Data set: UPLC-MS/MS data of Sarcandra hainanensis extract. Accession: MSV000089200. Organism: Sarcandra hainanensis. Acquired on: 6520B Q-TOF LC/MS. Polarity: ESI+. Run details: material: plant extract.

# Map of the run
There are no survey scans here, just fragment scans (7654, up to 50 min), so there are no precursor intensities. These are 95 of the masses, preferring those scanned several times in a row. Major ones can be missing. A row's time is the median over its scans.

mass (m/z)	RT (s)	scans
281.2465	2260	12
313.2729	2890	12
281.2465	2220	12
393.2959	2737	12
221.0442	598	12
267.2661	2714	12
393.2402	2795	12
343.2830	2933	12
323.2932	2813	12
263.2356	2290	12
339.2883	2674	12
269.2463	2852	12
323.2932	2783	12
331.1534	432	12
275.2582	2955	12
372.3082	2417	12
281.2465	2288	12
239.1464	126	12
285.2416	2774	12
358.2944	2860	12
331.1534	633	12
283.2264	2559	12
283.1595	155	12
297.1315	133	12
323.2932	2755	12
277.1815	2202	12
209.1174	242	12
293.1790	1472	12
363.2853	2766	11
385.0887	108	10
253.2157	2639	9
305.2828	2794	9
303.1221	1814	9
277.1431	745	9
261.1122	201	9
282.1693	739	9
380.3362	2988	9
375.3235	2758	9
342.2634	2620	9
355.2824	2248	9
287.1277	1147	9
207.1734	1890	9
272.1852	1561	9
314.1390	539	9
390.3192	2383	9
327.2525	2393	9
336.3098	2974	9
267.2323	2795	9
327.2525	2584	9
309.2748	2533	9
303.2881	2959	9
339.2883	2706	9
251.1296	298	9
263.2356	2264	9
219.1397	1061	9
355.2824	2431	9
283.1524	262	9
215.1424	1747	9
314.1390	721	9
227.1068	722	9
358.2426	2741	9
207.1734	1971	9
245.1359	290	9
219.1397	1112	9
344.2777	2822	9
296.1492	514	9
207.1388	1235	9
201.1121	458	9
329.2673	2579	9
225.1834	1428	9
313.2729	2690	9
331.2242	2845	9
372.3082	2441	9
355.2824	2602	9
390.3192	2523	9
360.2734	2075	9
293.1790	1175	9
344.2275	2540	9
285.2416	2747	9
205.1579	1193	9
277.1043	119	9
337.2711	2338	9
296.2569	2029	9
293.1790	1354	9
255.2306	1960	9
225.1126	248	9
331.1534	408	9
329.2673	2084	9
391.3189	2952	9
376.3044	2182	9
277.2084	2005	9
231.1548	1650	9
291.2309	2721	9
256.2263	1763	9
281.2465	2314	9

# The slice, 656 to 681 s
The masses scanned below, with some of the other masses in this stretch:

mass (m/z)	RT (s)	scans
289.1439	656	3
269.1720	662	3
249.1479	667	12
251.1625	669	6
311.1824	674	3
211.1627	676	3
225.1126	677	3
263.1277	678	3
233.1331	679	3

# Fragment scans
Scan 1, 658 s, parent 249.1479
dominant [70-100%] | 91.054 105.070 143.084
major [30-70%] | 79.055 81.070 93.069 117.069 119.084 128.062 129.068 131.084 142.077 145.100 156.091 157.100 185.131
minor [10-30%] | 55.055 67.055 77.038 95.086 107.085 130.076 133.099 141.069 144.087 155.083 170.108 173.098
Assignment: Composition C15H21O3+; not identified further. Confidence 1.00. Likely class: Prenol lipids.
Peak formulas, by exact mass: 55.055 C4H7+ (loss of C11H14O3); 67.055 C5H7+ (loss of C10H14O3); 77.038 C6H5+ (loss of C9H16O3); 79.055 C6H7+ (loss of C9H14O3); 81.070 C6H9+ (loss of C9H12O3); 91.054 C7H7+ (loss of C8H14O3); 93.069 C7H9+ (loss of C8H12O3); 95.086 C7H11+ (loss of C8H10O3); 105.070 C8H9+ (loss of C7H12O3); 107.085 C8H11+ (loss of C7H10O3); 117.069 C9H9+ (loss of C6H12O3); 119.084 C9H11+ (loss of C6H10O3); 143.084 C11H11+ (loss of C4H10O3); 155.083 C12H11+; 157.100 C12H13+ (loss of C3H8O3); 185.131 C14H17+ (loss of CH2O2 + H2O)

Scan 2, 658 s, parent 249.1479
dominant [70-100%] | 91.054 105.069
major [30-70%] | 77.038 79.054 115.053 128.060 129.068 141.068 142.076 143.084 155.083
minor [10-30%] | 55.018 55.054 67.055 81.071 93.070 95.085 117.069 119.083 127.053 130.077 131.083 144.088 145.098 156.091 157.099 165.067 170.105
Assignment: Composition C15H21O3+; not identified further. Confidence 1.00. Likely class: Prenol lipids.
Peak formulas, by exact mass: 55.018 C3H3O+ (loss of C12H18O2); 55.054 C4H7+ (loss of C11H14O3); 67.055 C5H7+ (loss of C10H14O3); 77.038 C6H5+ (loss of C9H16O3); 79.054 C6H7+ (loss of C9H14O3); 81.071 C6H9+ (loss of C9H12O3); 91.054 C7H7+ (loss of C8H14O3); 93.070 C7H9+ (loss of C8H12O3); 95.085 C7H11+ (loss of C8H10O3); 105.069 C8H9+ (loss of C7H12O3); 115.053 C9H7+ (loss of C6H14O3); 117.069 C9H9+ (loss of C6H12O3); 127.053 C10H7+; 143.084 C11H11+ (loss of C4H10O3); 157.099 C12H13+ (loss of C3H8O3)

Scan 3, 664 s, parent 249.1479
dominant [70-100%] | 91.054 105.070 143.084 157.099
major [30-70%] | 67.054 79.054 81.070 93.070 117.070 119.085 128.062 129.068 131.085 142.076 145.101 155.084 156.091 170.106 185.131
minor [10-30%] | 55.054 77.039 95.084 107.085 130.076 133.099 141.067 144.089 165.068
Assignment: Composition C15H21O3+; not identified further. Confidence 1.00. Likely class: Prenol lipids.
Peak formulas, by exact mass: 55.054 C4H7+ (loss of C11H14O3); 67.054 C5H7+ (loss of C10H14O3); 77.039 C6H5+ (loss of C9H16O3); 79.054 C6H7+ (loss of C9H14O3); 81.070 C6H9+ (loss of C9H12O3); 91.054 C7H7+ (loss of C8H14O3); 93.070 C7H9+ (loss of C8H12O3); 95.084 C7H11+ (loss of C8H10O3); 105.070 C8H9+ (loss of C7H12O3); 107.085 C8H11+ (loss of C7H10O3); 117.070 C9H9+ (loss of C6H12O3); 119.085 C9H11+ (loss of C6H10O3); 143.084 C11H11+ (loss of C4H10O3); 155.084 C12H11+; 157.099 C12H13+ (loss of C3H8O3); 165.068 C13H9+; 185.131 C14H17+ (loss of CH2O2 + H2O)

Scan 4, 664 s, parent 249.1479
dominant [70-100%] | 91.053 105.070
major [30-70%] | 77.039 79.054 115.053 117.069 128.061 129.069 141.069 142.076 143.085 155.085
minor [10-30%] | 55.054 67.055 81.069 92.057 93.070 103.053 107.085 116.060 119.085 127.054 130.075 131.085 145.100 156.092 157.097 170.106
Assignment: Composition C15H21O3+; not identified further. Confidence 1.00. Likely class: Prenol lipids.
Peak formulas, by exact mass: 55.054 C4H7+ (loss of C11H14O3); 67.055 C5H7+ (loss of C10H14O3); 77.039 C6H5+ (loss of C9H16O3); 79.054 C6H7+ (loss of C9H14O3); 81.069 C6H9+ (loss of C9H12O3); 91.053 C7H7+ (loss of C8H14O3); 93.070 C7H9+ (loss of C8H12O3); 103.053 C8H7+ (loss of C7H14O3); 105.070 C8H9+ (loss of C7H12O3); 107.085 C8H11+ (loss of C7H10O3); 115.053 C9H7+ (loss of C6H14O3); 117.069 C9H9+ (loss of C6H12O3); 119.085 C9H11+ (loss of C6H10O3); 127.054 C10H7+; 143.085 C11H11+ (loss of C4H10O3); 155.085 C12H11+

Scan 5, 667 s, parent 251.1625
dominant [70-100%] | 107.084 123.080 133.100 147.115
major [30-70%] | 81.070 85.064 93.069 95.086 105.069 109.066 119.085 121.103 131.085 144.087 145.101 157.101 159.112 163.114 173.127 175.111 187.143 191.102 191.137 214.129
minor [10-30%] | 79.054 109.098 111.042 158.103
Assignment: Ion C15H23O3+, likely [M+H]+ of C15H22O3; structure open. Confidence 0.76.
Peak formulas, by exact mass: 79.054 C6H7+ (loss of C9H16O3); 81.070 C6H9+ (loss of C9H14O3); 85.064 C5H9O+ (loss of C10H14O2); 93.069 C7H9+ (loss of C8H14O3); 95.086 C7H11+ (loss of C8H12O3); 105.069 C8H9+ (loss of C7H14O3); 107.084 C8H11+ (loss of C7H12O3); 119.085 C9H11+ (loss of C6H12O3); 123.080 C8H11O+ (loss of C7H12O2); 147.115 C11H15+ (loss of C4H8O3); 157.101 C12H13+; 175.111 C12H15O+ (loss of C3H8O2)

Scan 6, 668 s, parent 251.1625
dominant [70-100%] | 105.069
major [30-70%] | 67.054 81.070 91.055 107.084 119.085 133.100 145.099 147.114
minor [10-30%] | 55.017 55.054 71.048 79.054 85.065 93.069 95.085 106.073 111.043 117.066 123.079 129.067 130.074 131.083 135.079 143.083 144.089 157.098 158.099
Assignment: Ion C15H23O3+, likely [M+H]+ of C15H22O3; structure open. Confidence 0.88.
Peak formulas, by exact mass: 55.017 C3H3O+ (loss of C12H20O2); 55.054 C4H7+ (loss of C11H16O3); 67.054 C5H7+ (loss of C10H16O3); 71.048 C4H7O+ (loss of C11H16O2); 79.054 C6H7+ (loss of C9H16O3); 81.070 C6H9+ (loss of C9H14O3); 85.065 C5H9O+ (loss of C10H14O2); 93.069 C7H9+ (loss of C8H14O3); 95.085 C7H11+ (loss of C8H12O3); 105.069 C8H9+ (loss of C7H14O3); 107.084 C8H11+ (loss of C7H12O3); 111.043 C6H7O2+ (loss of C9H16O); 119.085 C9H11+ (loss of C6H12O3); 123.079 C8H11O+ (loss of C7H12O2); 135.079 C9H11O+ (loss of C6H12O2)
Chance of each structure for C15H22O3 [M+H]+: 0.09 CC1CC=C2C1CC1(O)C(=O)CC2(C)C1(C)CO; 0.06 Carabrone, C=C1C(=O)OC2CC3(C)C(CCC(C)O)C3CC12; 0.85 not listed

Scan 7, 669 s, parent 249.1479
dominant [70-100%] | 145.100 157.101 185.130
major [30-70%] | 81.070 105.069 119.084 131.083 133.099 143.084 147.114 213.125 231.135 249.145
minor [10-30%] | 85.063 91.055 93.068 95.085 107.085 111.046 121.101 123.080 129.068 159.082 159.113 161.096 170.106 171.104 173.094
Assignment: Composition C15H21O3+; not identified further. Confidence 1.00. Likely class: Prenol lipids.
Peak formulas, by exact mass: 81.070 C6H9+ (loss of C9H12O3); 85.063 C5H9O+ (loss of C10H12O2); 91.055 C7H7+ (loss of C8H14O3); 93.068 C7H9+ (loss of C8H12O3); 95.085 C7H11+ (loss of C8H10O3); 105.069 C8H9+ (loss of C7H12O3); 107.085 C8H11+ (loss of C7H10O3); 119.084 C9H11+ (loss of C6H10O3); 123.080 C8H11O+ (loss of C7H10O2); 143.084 C11H11+ (loss of C4H10O3); 157.101 C12H13+ (loss of C3H8O3); 161.096 C11H13O+ (loss of C4H8O2); 173.094 C12H13O+ (loss of C3H8O2); 185.130 C14H17+ (loss of CH2O2 + H2O); 213.125 C15H17O+ (loss of 2 H2O); 231.135 C15H19O2+ (loss of H2O); 249.145 C15H21O3+ precursor

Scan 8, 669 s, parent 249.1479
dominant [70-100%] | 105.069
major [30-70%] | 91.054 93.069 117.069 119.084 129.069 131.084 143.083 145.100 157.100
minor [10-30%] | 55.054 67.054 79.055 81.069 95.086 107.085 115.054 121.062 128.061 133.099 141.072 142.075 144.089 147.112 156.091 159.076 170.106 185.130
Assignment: Composition C15H21O3+; not identified further. Confidence 1.00. Likely class: Prenol lipids.
Peak formulas, by exact mass: 55.054 C4H7+ (loss of C11H14O3); 67.054 C5H7+ (loss of C10H14O3); 79.055 C6H7+ (loss of C9H14O3); 81.069 C6H9+ (loss of C9H12O3); 91.054 C7H7+ (loss of C8H14O3); 93.069 C7H9+ (loss of C8H12O3); 95.086 C7H11+ (loss of C8H10O3); 105.069 C8H9+ (loss of C7H12O3); 107.085 C8H11+ (loss of C7H10O3); 115.054 C9H7+ (loss of C6H14O3); 117.069 C9H9+ (loss of C6H12O3); 119.084 C9H11+ (loss of C6H10O3); 157.100 C12H13+ (loss of C3H8O3); 185.130 C14H17+ (loss of CH2O2 + H2O)

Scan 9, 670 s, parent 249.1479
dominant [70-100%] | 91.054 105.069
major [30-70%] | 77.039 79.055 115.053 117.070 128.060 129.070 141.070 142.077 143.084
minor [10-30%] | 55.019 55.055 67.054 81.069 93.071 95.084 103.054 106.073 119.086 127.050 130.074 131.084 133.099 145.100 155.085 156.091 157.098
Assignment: Ion C15H21O3+, likely [M+H]+ of C15H20O3; structure open. Confidence 0.95. Likely class: Prenol lipids.
Peak formulas, by exact mass: 55.019 C3H3O+ (loss of C12H18O2); 55.055 C4H7+ (loss of C11H14O3); 67.054 C5H7+ (loss of C10H14O3); 77.039 C6H5+ (loss of C9H16O3); 79.055 C6H7+ (loss of C9H14O3); 81.069 C6H9+ (loss of C9H12O3); 91.054 C7H7+ (loss of C8H14O3); 93.071 C7H9+ (loss of C8H12O3); 95.084 C7H11+ (loss of C8H10O3); 103.054 C8H7+ (loss of C7H14O3); 105.069 C8H9+ (loss of C7H12O3); 115.053 C9H7+ (loss of C6H14O3); 117.070 C9H9+ (loss of C6H12O3); 119.086 C9H11+ (loss of C6H10O3); 143.084 C11H11+ (loss of C4H10O3); 155.085 C12H11+

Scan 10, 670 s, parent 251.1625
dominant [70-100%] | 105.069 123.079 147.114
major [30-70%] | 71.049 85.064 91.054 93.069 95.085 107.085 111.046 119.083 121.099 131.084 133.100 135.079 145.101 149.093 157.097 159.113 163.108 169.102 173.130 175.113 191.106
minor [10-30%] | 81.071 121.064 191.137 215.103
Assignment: Ion C15H23O3+, likely [M+H]+ of C15H22O3; structure open. Confidence 0.76.
Peak formulas, by exact mass: 71.049 C4H7O+ (loss of C11H16O2); 81.071 C6H9+ (loss of C9H14O3); 85.064 C5H9O+ (loss of C10H14O2); 91.054 C7H7+ (loss of C8H16O3); 93.069 C7H9+ (loss of C8H14O3); 95.085 C7H11+ (loss of C8H12O3); 105.069 C8H9+ (loss of C7H14O3); 107.085 C8H11+ (loss of C7H12O3); 121.064 C8H9O+ (loss of C7H14O2); 123.079 C8H11O+ (loss of C7H12O2); 135.079 C9H11O+ (loss of C6H12O2); 173.130 C13H17+ (loss of C2H6O3); 191.106 C12H15O2+ (loss of C3H8O)

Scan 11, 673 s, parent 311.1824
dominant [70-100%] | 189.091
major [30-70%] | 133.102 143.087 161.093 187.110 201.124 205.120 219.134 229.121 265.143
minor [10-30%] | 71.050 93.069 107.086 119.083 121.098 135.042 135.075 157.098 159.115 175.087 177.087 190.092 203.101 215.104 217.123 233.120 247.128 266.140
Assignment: Ion formula probably C17H27O5+. Some main peaks are unassigned, so the spectrum may be mixed.

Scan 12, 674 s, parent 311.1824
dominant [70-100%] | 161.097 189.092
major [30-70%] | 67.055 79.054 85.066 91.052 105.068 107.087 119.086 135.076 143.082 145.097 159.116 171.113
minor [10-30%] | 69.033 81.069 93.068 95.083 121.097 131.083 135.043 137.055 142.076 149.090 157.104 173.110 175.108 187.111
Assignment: Fragments with one fitting formula: 159.116 C12H15+, 149.090 C5H13N2O3+, 119.086 C9H11+, 107.087 C8H11+, 85.066 C5H9O+, 79.054 C6H7+, 67.055 C5H7+.

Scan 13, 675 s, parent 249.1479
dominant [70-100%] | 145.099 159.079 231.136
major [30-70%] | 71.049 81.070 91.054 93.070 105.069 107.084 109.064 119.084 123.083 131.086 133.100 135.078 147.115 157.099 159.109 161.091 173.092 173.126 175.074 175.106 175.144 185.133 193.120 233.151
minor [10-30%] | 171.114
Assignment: Composition C15H21O3+; not identified further. Confidence 1.00.
Peak formulas, by exact mass: 71.049 C4H7O+ (loss of C11H14O2); 81.070 C6H9+ (loss of C9H12O3); 91.054 C7H7+ (loss of C8H14O3); 93.070 C7H9+ (loss of C8H12O3); 105.069 C8H9+ (loss of C7H12O3); 107.084 C8H11+ (loss of C7H10O3); 109.064 C7H9O+ (loss of C8H12O2); 119.084 C9H11+ (loss of C6H10O3); 147.115 C11H15+ (loss of C4H6O3); 157.099 C12H13+ (loss of C3H8O3); 159.079 C11H11O+ (loss of C4H10O2); 175.074 C11H11O2+ (loss of C4H10O); 185.133 C14H17+ (loss of CH2O2 + H2O); 193.120 C12H17O2+ (loss of C3H4O); 231.136 C15H19O2+ (loss of H2O)

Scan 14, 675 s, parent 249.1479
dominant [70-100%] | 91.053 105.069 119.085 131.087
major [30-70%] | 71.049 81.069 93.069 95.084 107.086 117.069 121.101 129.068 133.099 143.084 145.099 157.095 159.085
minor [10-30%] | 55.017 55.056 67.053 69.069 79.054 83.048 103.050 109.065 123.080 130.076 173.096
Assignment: Composition C15H21O3+; not identified further. Confidence 1.00. Likely class: Prenol lipids.
Peak formulas, by exact mass: 55.017 C3H3O+ (loss of C12H18O2); 55.056 C4H7+ (loss of C11H14O3); 67.053 C5H7+ (loss of C10H14O3); 69.069 C5H9+ (loss of C10H12O3); 71.049 C4H7O+ (loss of C11H14O2); 79.054 C6H7+ (loss of C9H14O3); 81.069 C6H9+ (loss of C9H12O3); 83.048 C5H7O+ (loss of C10H14O2); 91.053 C7H7+ (loss of C8H14O3); 93.069 C7H9+ (loss of C8H12O3); 95.084 C7H11+ (loss of C8H10O3); 105.069 C8H9+ (loss of C7H12O3); 107.086 C8H11+ (loss of C7H10O3); 109.065 C7H9O+ (loss of C8H12O2); 117.069 C9H9+ (loss of C6H12O3); 119.085 C9H11+ (loss of C6H10O3); 123.080 C8H11O+ (loss of C7H10O2); 143.084 C11H11+ (loss of C4H10O3); 173.096 C12H13O+ (loss of C3H8O2)

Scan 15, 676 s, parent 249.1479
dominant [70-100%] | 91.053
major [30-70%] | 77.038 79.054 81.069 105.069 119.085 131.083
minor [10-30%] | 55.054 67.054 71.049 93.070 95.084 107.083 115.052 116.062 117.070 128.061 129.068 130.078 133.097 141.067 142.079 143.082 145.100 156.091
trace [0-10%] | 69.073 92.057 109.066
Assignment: Composition C15H21O3+; not identified further. Confidence 1.00. Likely class: Prenol lipids.
Peak formulas, by exact mass: 55.054 C4H7+ (loss of C11H14O3); 67.054 C5H7+ (loss of C10H14O3); 71.049 C4H7O+ (loss of C11H14O2); 77.038 C6H5+ (loss of C9H16O3); 79.054 C6H7+ (loss of C9H14O3); 81.069 C6H9+ (loss of C9H12O3); 91.053 C7H7+ (loss of C8H14O3); 93.070 C7H9+ (loss of C8H12O3); 95.084 C7H11+ (loss of C8H10O3); 105.069 C8H9+ (loss of C7H12O3); 109.066 C7H9O+ (loss of C8H12O2); 115.052 C9H7+ (loss of C6H14O3); 117.070 C9H9+ (loss of C6H12O3); 119.085 C9H11+ (loss of C6H10O3)

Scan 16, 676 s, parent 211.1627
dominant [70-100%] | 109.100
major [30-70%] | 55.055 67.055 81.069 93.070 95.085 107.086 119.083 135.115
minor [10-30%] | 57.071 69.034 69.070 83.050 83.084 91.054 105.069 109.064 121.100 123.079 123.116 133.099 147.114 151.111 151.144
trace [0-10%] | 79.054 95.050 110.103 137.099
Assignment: Unassigned.

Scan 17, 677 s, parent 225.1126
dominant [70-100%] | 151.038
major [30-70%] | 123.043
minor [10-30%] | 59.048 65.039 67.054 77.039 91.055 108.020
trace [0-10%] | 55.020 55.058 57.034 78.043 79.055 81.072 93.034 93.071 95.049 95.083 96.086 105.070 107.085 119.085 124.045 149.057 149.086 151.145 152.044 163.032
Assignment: Ion formula probably C12H17O4+. Confidence 0.67.
Peak formulas, by exact mass: 57.034 C3H5O+ (loss of C9H12O3); 59.048 C3H7O+ (loss of C9H10O3); 65.039 C5H5+ (loss of C7H12O4); 67.054 C5H7+ (loss of C7H10O4); 77.039 C6H5+ (loss of C6H12O4); 79.055 C6H7+ (loss of C6H10O4); 91.055 C7H7+ (loss of C5H10O4); 93.034 C6H5O+ (loss of C6H12O3); 93.071 C7H9+ (loss of C5H8O4); 105.070 C8H9+ (loss of C4H8O4); 107.085 C8H11+ (loss of C4H6O4); 119.085 C9H11+ (loss of C3H6O4); 123.043 C7H7O2+ (loss of C5H10O2); 151.038 C8H7O3+ (loss of C4H10O)

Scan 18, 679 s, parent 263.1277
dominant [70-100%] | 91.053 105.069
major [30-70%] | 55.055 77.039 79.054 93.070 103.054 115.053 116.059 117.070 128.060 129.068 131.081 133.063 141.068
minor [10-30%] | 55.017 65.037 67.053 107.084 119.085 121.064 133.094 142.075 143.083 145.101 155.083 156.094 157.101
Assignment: Ion C15H19O4+, likely [M+H]+ of C15H18O4; structure open. Confidence 0.95. Likely class: Prenol lipids.
Peak formulas, by exact mass: 55.017 C3H3O+; 55.055 C4H7+; 65.037 C5H5+ (loss of C10H14O4); 67.053 C5H7+ (loss of C10H12O4); 77.039 C6H5+ (loss of C9H14O4); 79.054 C6H7+ (loss of C9H12O4); 91.053 C7H7+ (loss of C8H12O4); 93.070 C7H9+ (loss of C8H10O4); 103.054 C8H7+ (loss of C7H12O4); 105.069 C8H9+ (loss of C7H10O4); 107.084 C8H11+ (loss of C7H8O4); 115.053 C9H7+ (loss of C6H12O4); 117.070 C9H9+ (loss of C6H10O4); 119.085 C9H11+ (loss of C6H8O4); 121.064 C8H9O+ (loss of C7H10O3); 141.068 C11H9+ (loss of C4H10O4); 155.083 C12H11+ (loss of C3H8O4); 157.101 C12H13+ (loss of C3H6O4)

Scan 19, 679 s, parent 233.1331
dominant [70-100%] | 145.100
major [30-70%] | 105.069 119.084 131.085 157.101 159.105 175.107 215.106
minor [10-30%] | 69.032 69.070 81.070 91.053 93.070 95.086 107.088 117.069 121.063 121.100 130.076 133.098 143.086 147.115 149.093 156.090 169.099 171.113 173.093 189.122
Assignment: Ion formula probably C18H17+. The call may need more than this one scan. Some main peaks are unassigned, so the spectrum may be mixed.

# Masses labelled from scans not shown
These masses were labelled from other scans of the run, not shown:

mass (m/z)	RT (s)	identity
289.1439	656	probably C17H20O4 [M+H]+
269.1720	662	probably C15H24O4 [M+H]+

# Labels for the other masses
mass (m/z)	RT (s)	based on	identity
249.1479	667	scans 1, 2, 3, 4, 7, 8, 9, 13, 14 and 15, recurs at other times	probably C15H20O3 [M+H]+ (perhaps background, or a peak's tail)
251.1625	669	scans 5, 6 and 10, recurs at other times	probably C15H22O3 [M+H]+ (perhaps background, or a peak's tail)
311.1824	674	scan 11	tentatively C17H27O5+ (the spectrum may be mixed)
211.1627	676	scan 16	unassigned
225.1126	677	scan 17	tentatively C12H17O4+
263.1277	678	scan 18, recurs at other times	probably C15H18O4 [M+H]+ (perhaps background, or a peak's tail)
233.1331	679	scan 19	tentatively C18H17+ (the spectrum may be mixed)